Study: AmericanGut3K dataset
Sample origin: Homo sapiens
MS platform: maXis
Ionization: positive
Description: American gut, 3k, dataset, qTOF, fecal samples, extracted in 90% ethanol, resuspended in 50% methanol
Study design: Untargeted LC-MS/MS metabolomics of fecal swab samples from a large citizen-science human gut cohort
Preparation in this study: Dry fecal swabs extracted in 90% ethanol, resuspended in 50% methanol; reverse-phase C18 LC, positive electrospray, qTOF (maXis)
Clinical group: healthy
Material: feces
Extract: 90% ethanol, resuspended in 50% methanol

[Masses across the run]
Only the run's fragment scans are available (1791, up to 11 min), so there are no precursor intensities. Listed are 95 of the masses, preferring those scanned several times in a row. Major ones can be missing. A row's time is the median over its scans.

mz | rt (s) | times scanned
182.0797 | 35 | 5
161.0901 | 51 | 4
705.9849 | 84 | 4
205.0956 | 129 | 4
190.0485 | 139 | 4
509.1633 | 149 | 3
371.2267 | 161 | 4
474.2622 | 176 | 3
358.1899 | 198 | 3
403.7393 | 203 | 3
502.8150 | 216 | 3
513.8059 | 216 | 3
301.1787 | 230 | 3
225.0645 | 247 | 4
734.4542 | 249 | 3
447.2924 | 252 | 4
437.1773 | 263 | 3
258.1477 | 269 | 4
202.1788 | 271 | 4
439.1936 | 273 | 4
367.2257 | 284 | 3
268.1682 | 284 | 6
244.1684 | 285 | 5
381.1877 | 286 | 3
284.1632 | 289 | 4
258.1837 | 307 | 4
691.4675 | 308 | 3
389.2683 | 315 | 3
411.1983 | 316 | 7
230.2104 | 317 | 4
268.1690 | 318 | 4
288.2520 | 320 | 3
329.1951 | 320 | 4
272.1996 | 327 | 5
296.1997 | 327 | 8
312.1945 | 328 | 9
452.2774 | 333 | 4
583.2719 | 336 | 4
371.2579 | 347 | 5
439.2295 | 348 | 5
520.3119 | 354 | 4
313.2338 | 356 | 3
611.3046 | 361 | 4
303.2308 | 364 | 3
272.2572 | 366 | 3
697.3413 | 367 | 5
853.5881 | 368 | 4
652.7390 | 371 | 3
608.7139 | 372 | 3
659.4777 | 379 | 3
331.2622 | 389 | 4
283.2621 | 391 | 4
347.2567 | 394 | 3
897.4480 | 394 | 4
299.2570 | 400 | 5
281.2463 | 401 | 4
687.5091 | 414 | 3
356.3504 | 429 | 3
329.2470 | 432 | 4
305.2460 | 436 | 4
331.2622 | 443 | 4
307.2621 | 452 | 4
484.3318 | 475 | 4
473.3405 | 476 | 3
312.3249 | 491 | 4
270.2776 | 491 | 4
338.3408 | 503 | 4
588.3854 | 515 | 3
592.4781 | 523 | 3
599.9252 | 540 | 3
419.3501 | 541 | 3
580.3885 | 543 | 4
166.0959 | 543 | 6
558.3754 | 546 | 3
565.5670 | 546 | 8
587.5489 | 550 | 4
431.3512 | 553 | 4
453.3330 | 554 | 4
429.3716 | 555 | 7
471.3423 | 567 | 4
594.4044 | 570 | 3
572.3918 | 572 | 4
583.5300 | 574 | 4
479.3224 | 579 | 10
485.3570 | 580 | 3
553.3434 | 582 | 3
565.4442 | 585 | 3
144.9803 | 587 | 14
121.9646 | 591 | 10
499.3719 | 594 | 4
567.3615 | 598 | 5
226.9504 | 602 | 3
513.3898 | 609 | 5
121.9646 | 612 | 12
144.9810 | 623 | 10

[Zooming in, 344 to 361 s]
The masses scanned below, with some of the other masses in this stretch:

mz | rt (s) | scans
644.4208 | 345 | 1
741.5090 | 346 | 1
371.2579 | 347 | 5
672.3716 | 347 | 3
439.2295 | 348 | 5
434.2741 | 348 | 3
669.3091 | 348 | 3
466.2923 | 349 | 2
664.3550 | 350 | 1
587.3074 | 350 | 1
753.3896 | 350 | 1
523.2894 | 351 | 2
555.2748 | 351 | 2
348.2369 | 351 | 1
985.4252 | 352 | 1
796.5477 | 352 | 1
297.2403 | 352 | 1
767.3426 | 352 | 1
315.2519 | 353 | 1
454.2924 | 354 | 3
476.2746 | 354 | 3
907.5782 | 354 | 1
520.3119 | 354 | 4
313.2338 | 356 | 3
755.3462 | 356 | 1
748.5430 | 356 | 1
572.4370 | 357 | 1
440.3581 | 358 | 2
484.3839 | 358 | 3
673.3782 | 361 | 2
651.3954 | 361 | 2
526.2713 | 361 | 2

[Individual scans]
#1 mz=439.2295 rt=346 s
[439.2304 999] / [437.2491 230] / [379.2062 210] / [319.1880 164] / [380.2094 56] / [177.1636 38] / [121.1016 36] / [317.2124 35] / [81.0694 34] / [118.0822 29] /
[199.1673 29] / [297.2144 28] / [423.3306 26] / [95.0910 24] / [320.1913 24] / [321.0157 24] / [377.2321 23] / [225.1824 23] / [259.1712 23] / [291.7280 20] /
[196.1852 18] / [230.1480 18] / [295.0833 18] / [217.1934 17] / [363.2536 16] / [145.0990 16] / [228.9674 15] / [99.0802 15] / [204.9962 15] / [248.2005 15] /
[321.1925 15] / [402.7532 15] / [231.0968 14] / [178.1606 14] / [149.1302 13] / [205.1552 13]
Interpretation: Best ion formula, uncertain: C21H36NaO8+. A better scan would help confirm this.
Fragment ions:
- 81.0694 C6H9+
- 99.0802 C6H11O+
- 121.1016 C9H13+
- 177.1636 C13H21+
- 199.1673 C12H23O2+
- 204.9962 C6H5O8+
- 217.1934 C16H25+
- 231.0968 C12H16NaO3+
- 297.2144 C19H30NaO+
- 379.2062 C19H32NaO6+
- 439.2304 C21H36NaO8+ precursor

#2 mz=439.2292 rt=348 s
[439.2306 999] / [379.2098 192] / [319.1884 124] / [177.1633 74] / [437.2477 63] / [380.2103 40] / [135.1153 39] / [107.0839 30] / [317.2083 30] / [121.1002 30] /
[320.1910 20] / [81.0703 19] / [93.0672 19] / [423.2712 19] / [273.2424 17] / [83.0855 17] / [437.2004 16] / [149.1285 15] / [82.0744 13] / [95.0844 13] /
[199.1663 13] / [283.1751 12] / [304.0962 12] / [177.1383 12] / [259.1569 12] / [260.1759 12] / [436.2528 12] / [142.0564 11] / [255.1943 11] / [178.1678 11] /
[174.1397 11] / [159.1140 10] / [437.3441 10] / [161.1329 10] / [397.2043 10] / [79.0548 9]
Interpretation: Ion C21H36NaO8+, likely [M+Na]+ of C21H36O8; structure open. Likely class: Carboxylic acids and derivatives.
Fragment ions:
- 79.0548 C6H7+
- 81.0703 C6H9+
- 83.0855 C6H11+
- 95.0844 C7H11+
- 107.0839 C8H11+
- 121.1002 C9H13+
- 135.1153 C10H15+
- 177.1633 C13H21+
- 199.1663 C12H23O2+
- 255.1943 C15H27O3+
- 273.2424 C16H33O3+
- 283.1751 C12H27O7+
- 319.1884 C19H27O4+
- 379.2098 C21H31O6+
- 439.2306 C21H36NaO8+ precursor

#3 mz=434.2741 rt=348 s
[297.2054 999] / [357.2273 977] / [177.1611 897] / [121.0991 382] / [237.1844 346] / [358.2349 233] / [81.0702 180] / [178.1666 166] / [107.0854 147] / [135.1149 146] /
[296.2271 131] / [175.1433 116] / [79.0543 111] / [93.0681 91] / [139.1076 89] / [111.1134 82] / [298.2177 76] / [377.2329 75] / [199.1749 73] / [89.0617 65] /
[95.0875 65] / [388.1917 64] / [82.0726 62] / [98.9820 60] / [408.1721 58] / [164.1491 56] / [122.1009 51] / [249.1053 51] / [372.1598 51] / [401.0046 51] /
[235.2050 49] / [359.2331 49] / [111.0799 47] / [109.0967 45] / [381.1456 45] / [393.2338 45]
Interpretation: Elutes with scan 2, and together they fit one molecule, C21H36O8, as [M+Na]+ there and [M+NH4]+ here. So this ion is probably C21H40NO8+.
Ranked candidates for C21H36O8 [M+NH4]+:
- [7-acetyloxy-4,4-bis(3-acetyloxypropyl)heptyl] acetate, CC(=O)OCCCC(CCCOC(C)=O)(CCCOC(C)=O)CCCOC(C)=O 0.07
- [(2S,3S,4R)-2,3,4-triacetyloxytridecyl] acetate, CCCCCCCCCC(OC(C)=O)C(OC(C)=O)C(COC(C)=O)OC(C)=O 0.05
- something else 0.88
Fragment ions:
- 79.0543 C6H7+
- 81.0702 C6H9+
- 93.0681 C7H9+
- 107.0854 C8H11+
- 111.0799 C7H11O+
- 121.0991 C9H13+
- 135.1149 C10H15+
- 177.1611 C13H21+
- 235.2050 C16H27O+
- 237.1844 C15H25O2+
- 297.2054 C17H29O4+
- 357.2273 C19H33O6+

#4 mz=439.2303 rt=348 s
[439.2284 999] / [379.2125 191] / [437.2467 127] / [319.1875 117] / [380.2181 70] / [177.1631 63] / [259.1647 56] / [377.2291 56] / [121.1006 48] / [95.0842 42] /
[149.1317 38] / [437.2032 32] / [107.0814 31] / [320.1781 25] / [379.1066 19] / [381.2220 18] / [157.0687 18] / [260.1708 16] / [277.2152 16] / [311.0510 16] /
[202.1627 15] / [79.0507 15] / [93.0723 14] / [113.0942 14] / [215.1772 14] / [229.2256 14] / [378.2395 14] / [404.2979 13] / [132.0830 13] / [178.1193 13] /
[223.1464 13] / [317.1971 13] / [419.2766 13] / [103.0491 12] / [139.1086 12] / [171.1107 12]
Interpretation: Ion C21H36NaO8+, likely [M+Na]+ of C21H36O8; structure open. Likely class: Carboxylic acids and derivatives.
Fragment ions:
- 95.0842 C7H11+
- 113.0942 C7H13O+
- 121.1006 C9H13+
- 139.1086 C7H16NaO+
- 149.1317 C11H17+
- 177.1631 C13H21+
- 223.1464 C17H19+
- 259.1647 C15H24NaO2+
- 277.2152 C18H29O2+
- 377.2291 C20H34NaO5+
- 439.2284 C21H36NaO8+ precursor

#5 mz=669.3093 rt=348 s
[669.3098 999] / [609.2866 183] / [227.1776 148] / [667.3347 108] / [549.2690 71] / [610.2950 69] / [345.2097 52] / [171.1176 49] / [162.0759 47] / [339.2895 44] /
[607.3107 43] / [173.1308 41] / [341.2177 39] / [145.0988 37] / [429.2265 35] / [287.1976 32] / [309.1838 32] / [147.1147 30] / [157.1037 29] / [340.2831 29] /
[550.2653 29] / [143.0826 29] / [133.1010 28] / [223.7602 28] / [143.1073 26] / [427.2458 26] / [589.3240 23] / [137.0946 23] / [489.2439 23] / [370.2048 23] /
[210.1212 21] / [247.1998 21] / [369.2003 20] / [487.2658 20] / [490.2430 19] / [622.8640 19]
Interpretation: Best ion formula, uncertain: C31H50NaO14+.
Fragment ions:
- 133.1010 C10H13+
- 137.0946 C9H13O+
- 173.1308 C13H17+
- 227.1776 C17H23+
- 247.1998 C15H28NaO+
- 309.1838 C21H25O2+
- 339.2895 C21H39O3+
- 369.2003 C21H30NaO4+
- 427.2458 C24H36NaO5+
- 429.2265 C18H37O11+
- 489.2439 C25H38NaO8+
- 549.2690 C29H41O10+
- 669.3098 C31H50NaO14+ precursor

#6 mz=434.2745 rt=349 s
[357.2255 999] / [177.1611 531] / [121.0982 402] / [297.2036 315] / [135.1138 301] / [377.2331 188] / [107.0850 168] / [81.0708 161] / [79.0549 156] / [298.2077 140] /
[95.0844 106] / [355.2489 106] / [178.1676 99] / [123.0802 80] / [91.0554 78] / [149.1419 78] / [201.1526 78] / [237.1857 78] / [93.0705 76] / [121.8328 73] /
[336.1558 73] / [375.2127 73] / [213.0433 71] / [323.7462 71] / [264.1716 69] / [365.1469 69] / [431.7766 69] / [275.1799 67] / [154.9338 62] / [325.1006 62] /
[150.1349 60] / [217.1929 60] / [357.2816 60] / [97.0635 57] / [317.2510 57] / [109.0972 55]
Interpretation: Elutes with scan 2, and together they fit one molecule, C21H36O8, as [M+Na]+ there and [M+NH4]+ here. So this ion is probably C21H40NO8+.
Ranked candidates for C21H36O8 [M+NH4]+:
- [7-acetyloxy-4,4-bis(3-acetyloxypropyl)heptyl] acetate, CC(=O)OCCCC(CCCOC(C)=O)(CCCOC(C)=O)CCCOC(C)=O 0.18
- [(2S,3S,4R)-2,3,4-triacetyloxytridecyl] acetate, CCCCCCCCCC(OC(C)=O)C(OC(C)=O)C(COC(C)=O)OC(C)=O 0.03
- something else 0.79
Fragment ions:
- 79.0549 C6H7+
- 93.0705 C7H9+
- 95.0844 C7H11+
- 97.0635 C6H9O+
- 107.0850 C8H11+
- 123.0802 C8H11O+
- 177.1611 C13H21+
- 217.1929 C16H25+
- 297.2036 C17H29O4+
- 357.2255 C19H33O6+

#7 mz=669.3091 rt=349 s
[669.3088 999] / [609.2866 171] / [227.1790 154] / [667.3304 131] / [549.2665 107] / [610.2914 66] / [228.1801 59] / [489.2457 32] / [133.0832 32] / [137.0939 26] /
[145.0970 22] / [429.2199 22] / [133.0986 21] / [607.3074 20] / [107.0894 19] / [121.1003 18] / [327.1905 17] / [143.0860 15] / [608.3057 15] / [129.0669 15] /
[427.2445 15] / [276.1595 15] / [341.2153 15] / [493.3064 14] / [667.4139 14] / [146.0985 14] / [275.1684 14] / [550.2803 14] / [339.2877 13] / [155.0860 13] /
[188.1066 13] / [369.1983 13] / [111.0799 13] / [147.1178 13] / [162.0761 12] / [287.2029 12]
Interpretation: Best ion formula, uncertain: C31H50NaO14+.
Fragment ions:
- 111.0799 C7H11O+
- 121.1003 C9H13+
- 227.1790 C17H23+
- 339.2877 C21H39O3+
- 341.2153 C15H33O8+
- 369.1983 C21H30NaO4+
- 427.2445 C24H36NaO5+
- 429.2199 C23H34NaO6+
- 489.2457 C25H38NaO8+
- 493.3064 C26H46NaO7+
- 607.3074 C30H48NaO11+
- 669.3088 C31H50NaO14+ precursor

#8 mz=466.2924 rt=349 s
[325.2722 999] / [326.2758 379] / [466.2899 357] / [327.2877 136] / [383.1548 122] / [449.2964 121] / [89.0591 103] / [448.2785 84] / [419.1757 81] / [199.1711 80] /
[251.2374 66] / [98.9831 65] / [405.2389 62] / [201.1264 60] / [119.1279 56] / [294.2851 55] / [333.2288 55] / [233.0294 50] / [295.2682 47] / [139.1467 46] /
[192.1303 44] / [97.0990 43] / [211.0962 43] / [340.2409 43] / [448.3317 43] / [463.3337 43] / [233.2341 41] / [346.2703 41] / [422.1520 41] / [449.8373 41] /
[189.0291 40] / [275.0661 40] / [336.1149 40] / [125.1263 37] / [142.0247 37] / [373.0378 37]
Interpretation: [M+H]+ of LPE 17:1, C22H44NO7P (rule-based lipid annotation).
Fragment ions:
- 89.0591 C4H9O2+
- 97.0990 C7H13+
- 98.9831 H4O4P+
- 139.1467 C10H19+
- 201.1264 C14H17O+
- 211.0962 C11H15O4+
- 325.2722 C20H37O3+
- 327.2877 C20H39O3+
- 405.2389 C20H38O6P+
- 448.2785 C22H43NO6P+
- 466.2899 C22H45NO7P+ precursor

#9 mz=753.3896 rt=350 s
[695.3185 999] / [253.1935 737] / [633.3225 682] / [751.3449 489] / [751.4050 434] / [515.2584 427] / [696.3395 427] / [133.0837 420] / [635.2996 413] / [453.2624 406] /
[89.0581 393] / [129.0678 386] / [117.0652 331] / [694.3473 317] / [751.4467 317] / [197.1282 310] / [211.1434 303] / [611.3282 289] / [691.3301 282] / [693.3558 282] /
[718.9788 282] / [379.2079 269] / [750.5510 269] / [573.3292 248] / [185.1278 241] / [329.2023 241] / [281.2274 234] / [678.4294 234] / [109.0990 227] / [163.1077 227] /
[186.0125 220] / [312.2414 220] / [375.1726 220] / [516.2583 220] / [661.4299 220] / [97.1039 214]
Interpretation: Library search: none. No confident formula. Neutral losses: C6H12O6 to 573.3292. Small ions: 89.0581 C4H9O2+. Often a marker: 89.0581 (polyethylene glycol unit); isomers are possible.

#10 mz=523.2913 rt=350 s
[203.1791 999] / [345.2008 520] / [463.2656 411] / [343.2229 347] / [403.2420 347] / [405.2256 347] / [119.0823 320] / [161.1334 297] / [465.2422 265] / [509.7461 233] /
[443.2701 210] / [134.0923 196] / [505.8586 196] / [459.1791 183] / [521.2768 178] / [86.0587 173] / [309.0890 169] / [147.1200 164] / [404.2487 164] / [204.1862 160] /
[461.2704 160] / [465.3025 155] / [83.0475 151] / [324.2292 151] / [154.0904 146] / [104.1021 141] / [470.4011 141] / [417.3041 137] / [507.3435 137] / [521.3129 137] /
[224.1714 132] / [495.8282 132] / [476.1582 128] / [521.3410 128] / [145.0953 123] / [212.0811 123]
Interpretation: Best ion formula, uncertain: C28H43O9+. A better scan would help confirm this.

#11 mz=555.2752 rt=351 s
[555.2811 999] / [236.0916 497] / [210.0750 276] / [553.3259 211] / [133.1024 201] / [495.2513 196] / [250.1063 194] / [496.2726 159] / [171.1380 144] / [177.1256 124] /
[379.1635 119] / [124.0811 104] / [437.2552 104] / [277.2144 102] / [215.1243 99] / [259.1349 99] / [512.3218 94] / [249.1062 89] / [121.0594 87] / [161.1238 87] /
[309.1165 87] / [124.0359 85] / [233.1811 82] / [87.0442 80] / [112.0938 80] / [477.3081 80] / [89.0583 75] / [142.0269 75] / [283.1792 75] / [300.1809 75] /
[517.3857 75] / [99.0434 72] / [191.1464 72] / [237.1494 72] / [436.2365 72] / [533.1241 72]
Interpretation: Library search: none. No confident formula. Neutral losses: C2H4O2 to 495.2513. Small ions: 171.1380 C10H19O2+, 89.0583 C4H9O2+, 87.0442 C4H7O2+. Often a marker: 89.0583 (polyethylene glycol unit); isomers are possible.

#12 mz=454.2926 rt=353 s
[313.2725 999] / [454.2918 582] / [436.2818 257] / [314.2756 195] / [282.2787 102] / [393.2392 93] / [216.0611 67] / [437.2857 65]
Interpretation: Level 3: LPE 16:0 | C21H44NO7P | [M+H]+.
Fragment ions:
- 216.0611 C5H15NO6P+
- 282.2787 C18H36NO+
- 313.2725 C19H37O3+
- 393.2392 C19H38O6P+
- 436.2818 C21H43NO6P+
- 454.2918 C21H45NO7P+ precursor

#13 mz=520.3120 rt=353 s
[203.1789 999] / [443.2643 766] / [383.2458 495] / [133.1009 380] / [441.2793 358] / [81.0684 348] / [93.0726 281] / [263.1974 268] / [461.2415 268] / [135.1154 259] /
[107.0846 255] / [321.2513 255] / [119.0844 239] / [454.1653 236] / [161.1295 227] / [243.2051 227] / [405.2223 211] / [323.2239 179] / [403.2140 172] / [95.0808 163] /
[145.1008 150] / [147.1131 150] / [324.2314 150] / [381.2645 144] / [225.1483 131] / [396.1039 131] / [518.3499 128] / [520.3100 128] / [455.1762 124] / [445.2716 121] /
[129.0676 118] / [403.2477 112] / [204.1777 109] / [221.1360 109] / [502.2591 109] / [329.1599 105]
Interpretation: Best ion formula, uncertain: C25H46NO10+. A better scan would help confirm this.
Fragment ions:
- 81.0684 C6H9+
- 107.0846 C8H11+
- 119.0844 C9H11+
- 129.0676 C10H9+
- 133.1009 C10H13+
- 135.1154 C10H15+
- 145.1008 C11H13+
- 203.1789 C15H23+
- 221.1360 C10H21O5+
- 225.1483 C13H21O3+
- 263.1974 C17H27O2+
- 324.2314 C22H30NO+
- 329.1599 C16H25O7+
- 403.2477 C24H35O5+
- 405.2223 C23H33O6+
- 441.2793 C24H41O7+
- 443.2643 C23H39O8+
- 520.3100 C25H46NO10+ precursor

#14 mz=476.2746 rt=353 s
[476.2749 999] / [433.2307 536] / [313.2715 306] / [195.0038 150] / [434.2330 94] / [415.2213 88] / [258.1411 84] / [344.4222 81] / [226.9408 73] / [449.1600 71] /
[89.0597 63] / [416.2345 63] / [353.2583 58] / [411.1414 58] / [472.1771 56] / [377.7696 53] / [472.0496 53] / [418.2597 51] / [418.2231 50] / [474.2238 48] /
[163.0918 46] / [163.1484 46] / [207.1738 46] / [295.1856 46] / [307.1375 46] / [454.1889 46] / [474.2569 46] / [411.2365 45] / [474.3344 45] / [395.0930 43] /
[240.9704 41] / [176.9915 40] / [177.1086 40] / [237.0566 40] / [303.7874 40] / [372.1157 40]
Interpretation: Comes out with scan 12, and together they fit one molecule, C21H44NO7P, as [M+H]+ there and [M+Na]+ here. Tentatively the lipid LPE 16:0 (C21H44NO7P, [M+Na]+).
Fragment ions:
- 89.0597 C4H9O2+
- 176.9915 C3H7NaO5P+
- 207.1738 C14H23O+
- 295.1856 C15H28NaO4+
- 313.2715 C19H37O3+
- 415.2213 C19H37NaO6P+
- 433.2307 C19H39NaO7P+
- 476.2749 C21H44NNaO7P+ precursor

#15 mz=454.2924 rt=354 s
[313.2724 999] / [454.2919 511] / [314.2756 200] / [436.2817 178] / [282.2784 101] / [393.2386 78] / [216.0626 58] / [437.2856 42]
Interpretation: Level 3: LPE 16:0 | C21H44NO7P | [M+H]+.
Fragment ions:
- 282.2784 C18H36NO+
- 313.2724 C19H37O3+
- 393.2386 C19H38O6P+
- 436.2817 C21H43NO6P+
- 454.2919 C21H45NO7P+ precursor

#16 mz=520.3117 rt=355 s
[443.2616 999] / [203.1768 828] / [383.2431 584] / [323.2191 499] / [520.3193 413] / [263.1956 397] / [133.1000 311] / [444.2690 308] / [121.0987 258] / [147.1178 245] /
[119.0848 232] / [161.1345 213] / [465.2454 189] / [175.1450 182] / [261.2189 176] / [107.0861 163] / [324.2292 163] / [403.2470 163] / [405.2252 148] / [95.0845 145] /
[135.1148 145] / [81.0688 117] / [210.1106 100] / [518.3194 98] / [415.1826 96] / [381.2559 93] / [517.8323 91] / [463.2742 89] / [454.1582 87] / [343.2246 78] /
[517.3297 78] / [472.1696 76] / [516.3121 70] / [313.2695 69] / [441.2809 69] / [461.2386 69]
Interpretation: Best ion formula, uncertain: C25H46NO10+. A better scan would help confirm this.
Fragment ions:
- 81.0688 C6H9+
- 95.0845 C7H11+
- 107.0861 C8H11+
- 119.0848 C9H11+
- 133.1000 C10H13+
- 135.1148 C10H15+
- 203.1768 C15H23+
- 210.1106 C11H16NO3+
- 261.2189 C18H29O+
- 313.2695 C19H37O3+
- 323.2191 C19H31O4+
- 324.2292 C22H30NO+
- 343.2246 C22H31O3+
- 403.2470 C24H35O5+
- 405.2252 C23H33O6+
- 441.2809 C24H41O7+
- 443.2616 C23H39O8+
- 461.2386 C22H37O10+

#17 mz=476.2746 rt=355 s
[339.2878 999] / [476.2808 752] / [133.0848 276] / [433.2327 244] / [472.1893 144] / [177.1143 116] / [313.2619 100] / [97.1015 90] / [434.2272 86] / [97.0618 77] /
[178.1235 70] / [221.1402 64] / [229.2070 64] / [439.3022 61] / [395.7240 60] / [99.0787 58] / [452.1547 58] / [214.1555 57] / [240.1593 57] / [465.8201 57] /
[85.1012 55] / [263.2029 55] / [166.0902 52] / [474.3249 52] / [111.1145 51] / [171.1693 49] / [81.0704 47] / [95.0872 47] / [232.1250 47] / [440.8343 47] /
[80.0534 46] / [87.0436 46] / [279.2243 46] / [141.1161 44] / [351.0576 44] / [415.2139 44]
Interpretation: Elutes with scan 12, and the two masses fit one molecule, C21H44NO7P, as [M+H]+ there and [M+Na]+ here. Going by this scan only: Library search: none. Formula candidates: C23H43NO7P+ 0.38. Small ions: 111.1145 C8H15+, 97.1015 C7H13+, 85.1012 C6H13+.

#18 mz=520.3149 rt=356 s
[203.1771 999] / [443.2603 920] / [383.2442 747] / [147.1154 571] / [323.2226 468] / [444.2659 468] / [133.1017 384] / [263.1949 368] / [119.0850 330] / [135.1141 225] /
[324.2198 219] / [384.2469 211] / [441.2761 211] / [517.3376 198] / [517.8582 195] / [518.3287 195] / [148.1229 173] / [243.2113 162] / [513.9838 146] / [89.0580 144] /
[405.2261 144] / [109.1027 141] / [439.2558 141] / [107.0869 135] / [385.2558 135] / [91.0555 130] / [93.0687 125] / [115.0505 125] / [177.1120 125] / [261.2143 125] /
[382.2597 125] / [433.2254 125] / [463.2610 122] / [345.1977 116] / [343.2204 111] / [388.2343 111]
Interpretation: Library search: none. No confident formula. Small ions: 119.0850 C9H11+, 89.0580 C4H9O2+.

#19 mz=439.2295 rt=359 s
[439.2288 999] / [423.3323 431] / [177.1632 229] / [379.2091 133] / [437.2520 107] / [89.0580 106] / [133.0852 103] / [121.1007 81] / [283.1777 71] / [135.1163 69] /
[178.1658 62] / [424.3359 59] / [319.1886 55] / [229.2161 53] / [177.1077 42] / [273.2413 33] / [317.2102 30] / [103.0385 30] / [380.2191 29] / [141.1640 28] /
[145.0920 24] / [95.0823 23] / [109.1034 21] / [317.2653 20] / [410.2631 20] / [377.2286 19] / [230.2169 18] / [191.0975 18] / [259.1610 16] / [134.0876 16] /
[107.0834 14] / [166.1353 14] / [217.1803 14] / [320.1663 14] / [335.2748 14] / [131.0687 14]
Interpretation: Ion C21H36NaO8+, likely [M+Na]+ of C21H36O8; structure open.
Fragment ions:
- 89.0580 C4H9O2+
- 103.0385 C4H7O3+
- 121.1007 C9H13+
- 133.0852 C6H13O3+
- 135.1163 C10H15+
- 141.1640 C10H21+
- 177.1632 C13H21+
- 229.2161 C14H29O2+
- 273.2413 C16H33O3+
- 317.2102 C20H29O3+
- 319.1886 C19H27O4+
- 377.2286 C20H34NaO5+
- 439.2288 C21H36NaO8+ precursor

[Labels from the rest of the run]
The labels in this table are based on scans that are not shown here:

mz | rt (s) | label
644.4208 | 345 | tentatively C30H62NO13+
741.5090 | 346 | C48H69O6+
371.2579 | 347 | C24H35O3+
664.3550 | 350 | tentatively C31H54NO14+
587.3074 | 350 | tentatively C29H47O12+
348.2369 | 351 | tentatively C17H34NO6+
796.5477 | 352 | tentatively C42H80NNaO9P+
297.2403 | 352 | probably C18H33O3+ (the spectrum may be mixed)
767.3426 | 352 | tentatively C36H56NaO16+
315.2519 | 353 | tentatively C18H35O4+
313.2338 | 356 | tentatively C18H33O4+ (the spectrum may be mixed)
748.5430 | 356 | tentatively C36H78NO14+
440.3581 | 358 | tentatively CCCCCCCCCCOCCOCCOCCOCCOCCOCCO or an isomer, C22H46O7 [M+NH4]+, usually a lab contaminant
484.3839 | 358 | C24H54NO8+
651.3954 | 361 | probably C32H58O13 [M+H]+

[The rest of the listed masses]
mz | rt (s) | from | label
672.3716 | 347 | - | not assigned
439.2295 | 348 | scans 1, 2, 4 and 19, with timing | probably [M+Na]+ of the molecule that gives 434.2741 (C21H36O8)
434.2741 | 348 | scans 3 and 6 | probably C21H36O8 [M+NH4]+
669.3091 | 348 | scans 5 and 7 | tentatively C31H50NaO14+
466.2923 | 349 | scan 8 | LPE 17:1, C22H44NO7P [M+H]+
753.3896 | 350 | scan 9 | not assigned
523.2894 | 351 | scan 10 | tentatively C28H43O9+
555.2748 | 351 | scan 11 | not assigned
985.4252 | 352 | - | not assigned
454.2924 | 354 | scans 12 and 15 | LPE 16:0, C21H44NO7P [M+H]+
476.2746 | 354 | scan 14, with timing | probably [M+Na]+ of the molecule that gives 454.2924 (LPE 16:0)
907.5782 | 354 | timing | probably [2M+H]+ of the molecule that gives 454.2924 (LPE 16:0)
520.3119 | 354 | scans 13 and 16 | tentatively C25H46NO10+
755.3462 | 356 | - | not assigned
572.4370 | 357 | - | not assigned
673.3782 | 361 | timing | probably [M+Na]+ of the molecule that gives 651.3954 (C32H58O13)
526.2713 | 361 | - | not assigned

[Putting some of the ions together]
- At 348 s, 2 masses probably come from one molecule, C21H36O8: 434.2741 [M+NH4]+ and 439.2295 [M+Na]+.
- At 354 s, 3 masses probably come from one molecule, LPE 16:0 (C21H44NO7P): 454.2924 [M+H]+, 476.2746 [M+Na]+ and 907.5782 [2M+H]+.
- At 361 s, 2 masses probably come from one molecule, C32H58O13: 651.3954 [M+H]+ and 673.3782 [M+Na]+.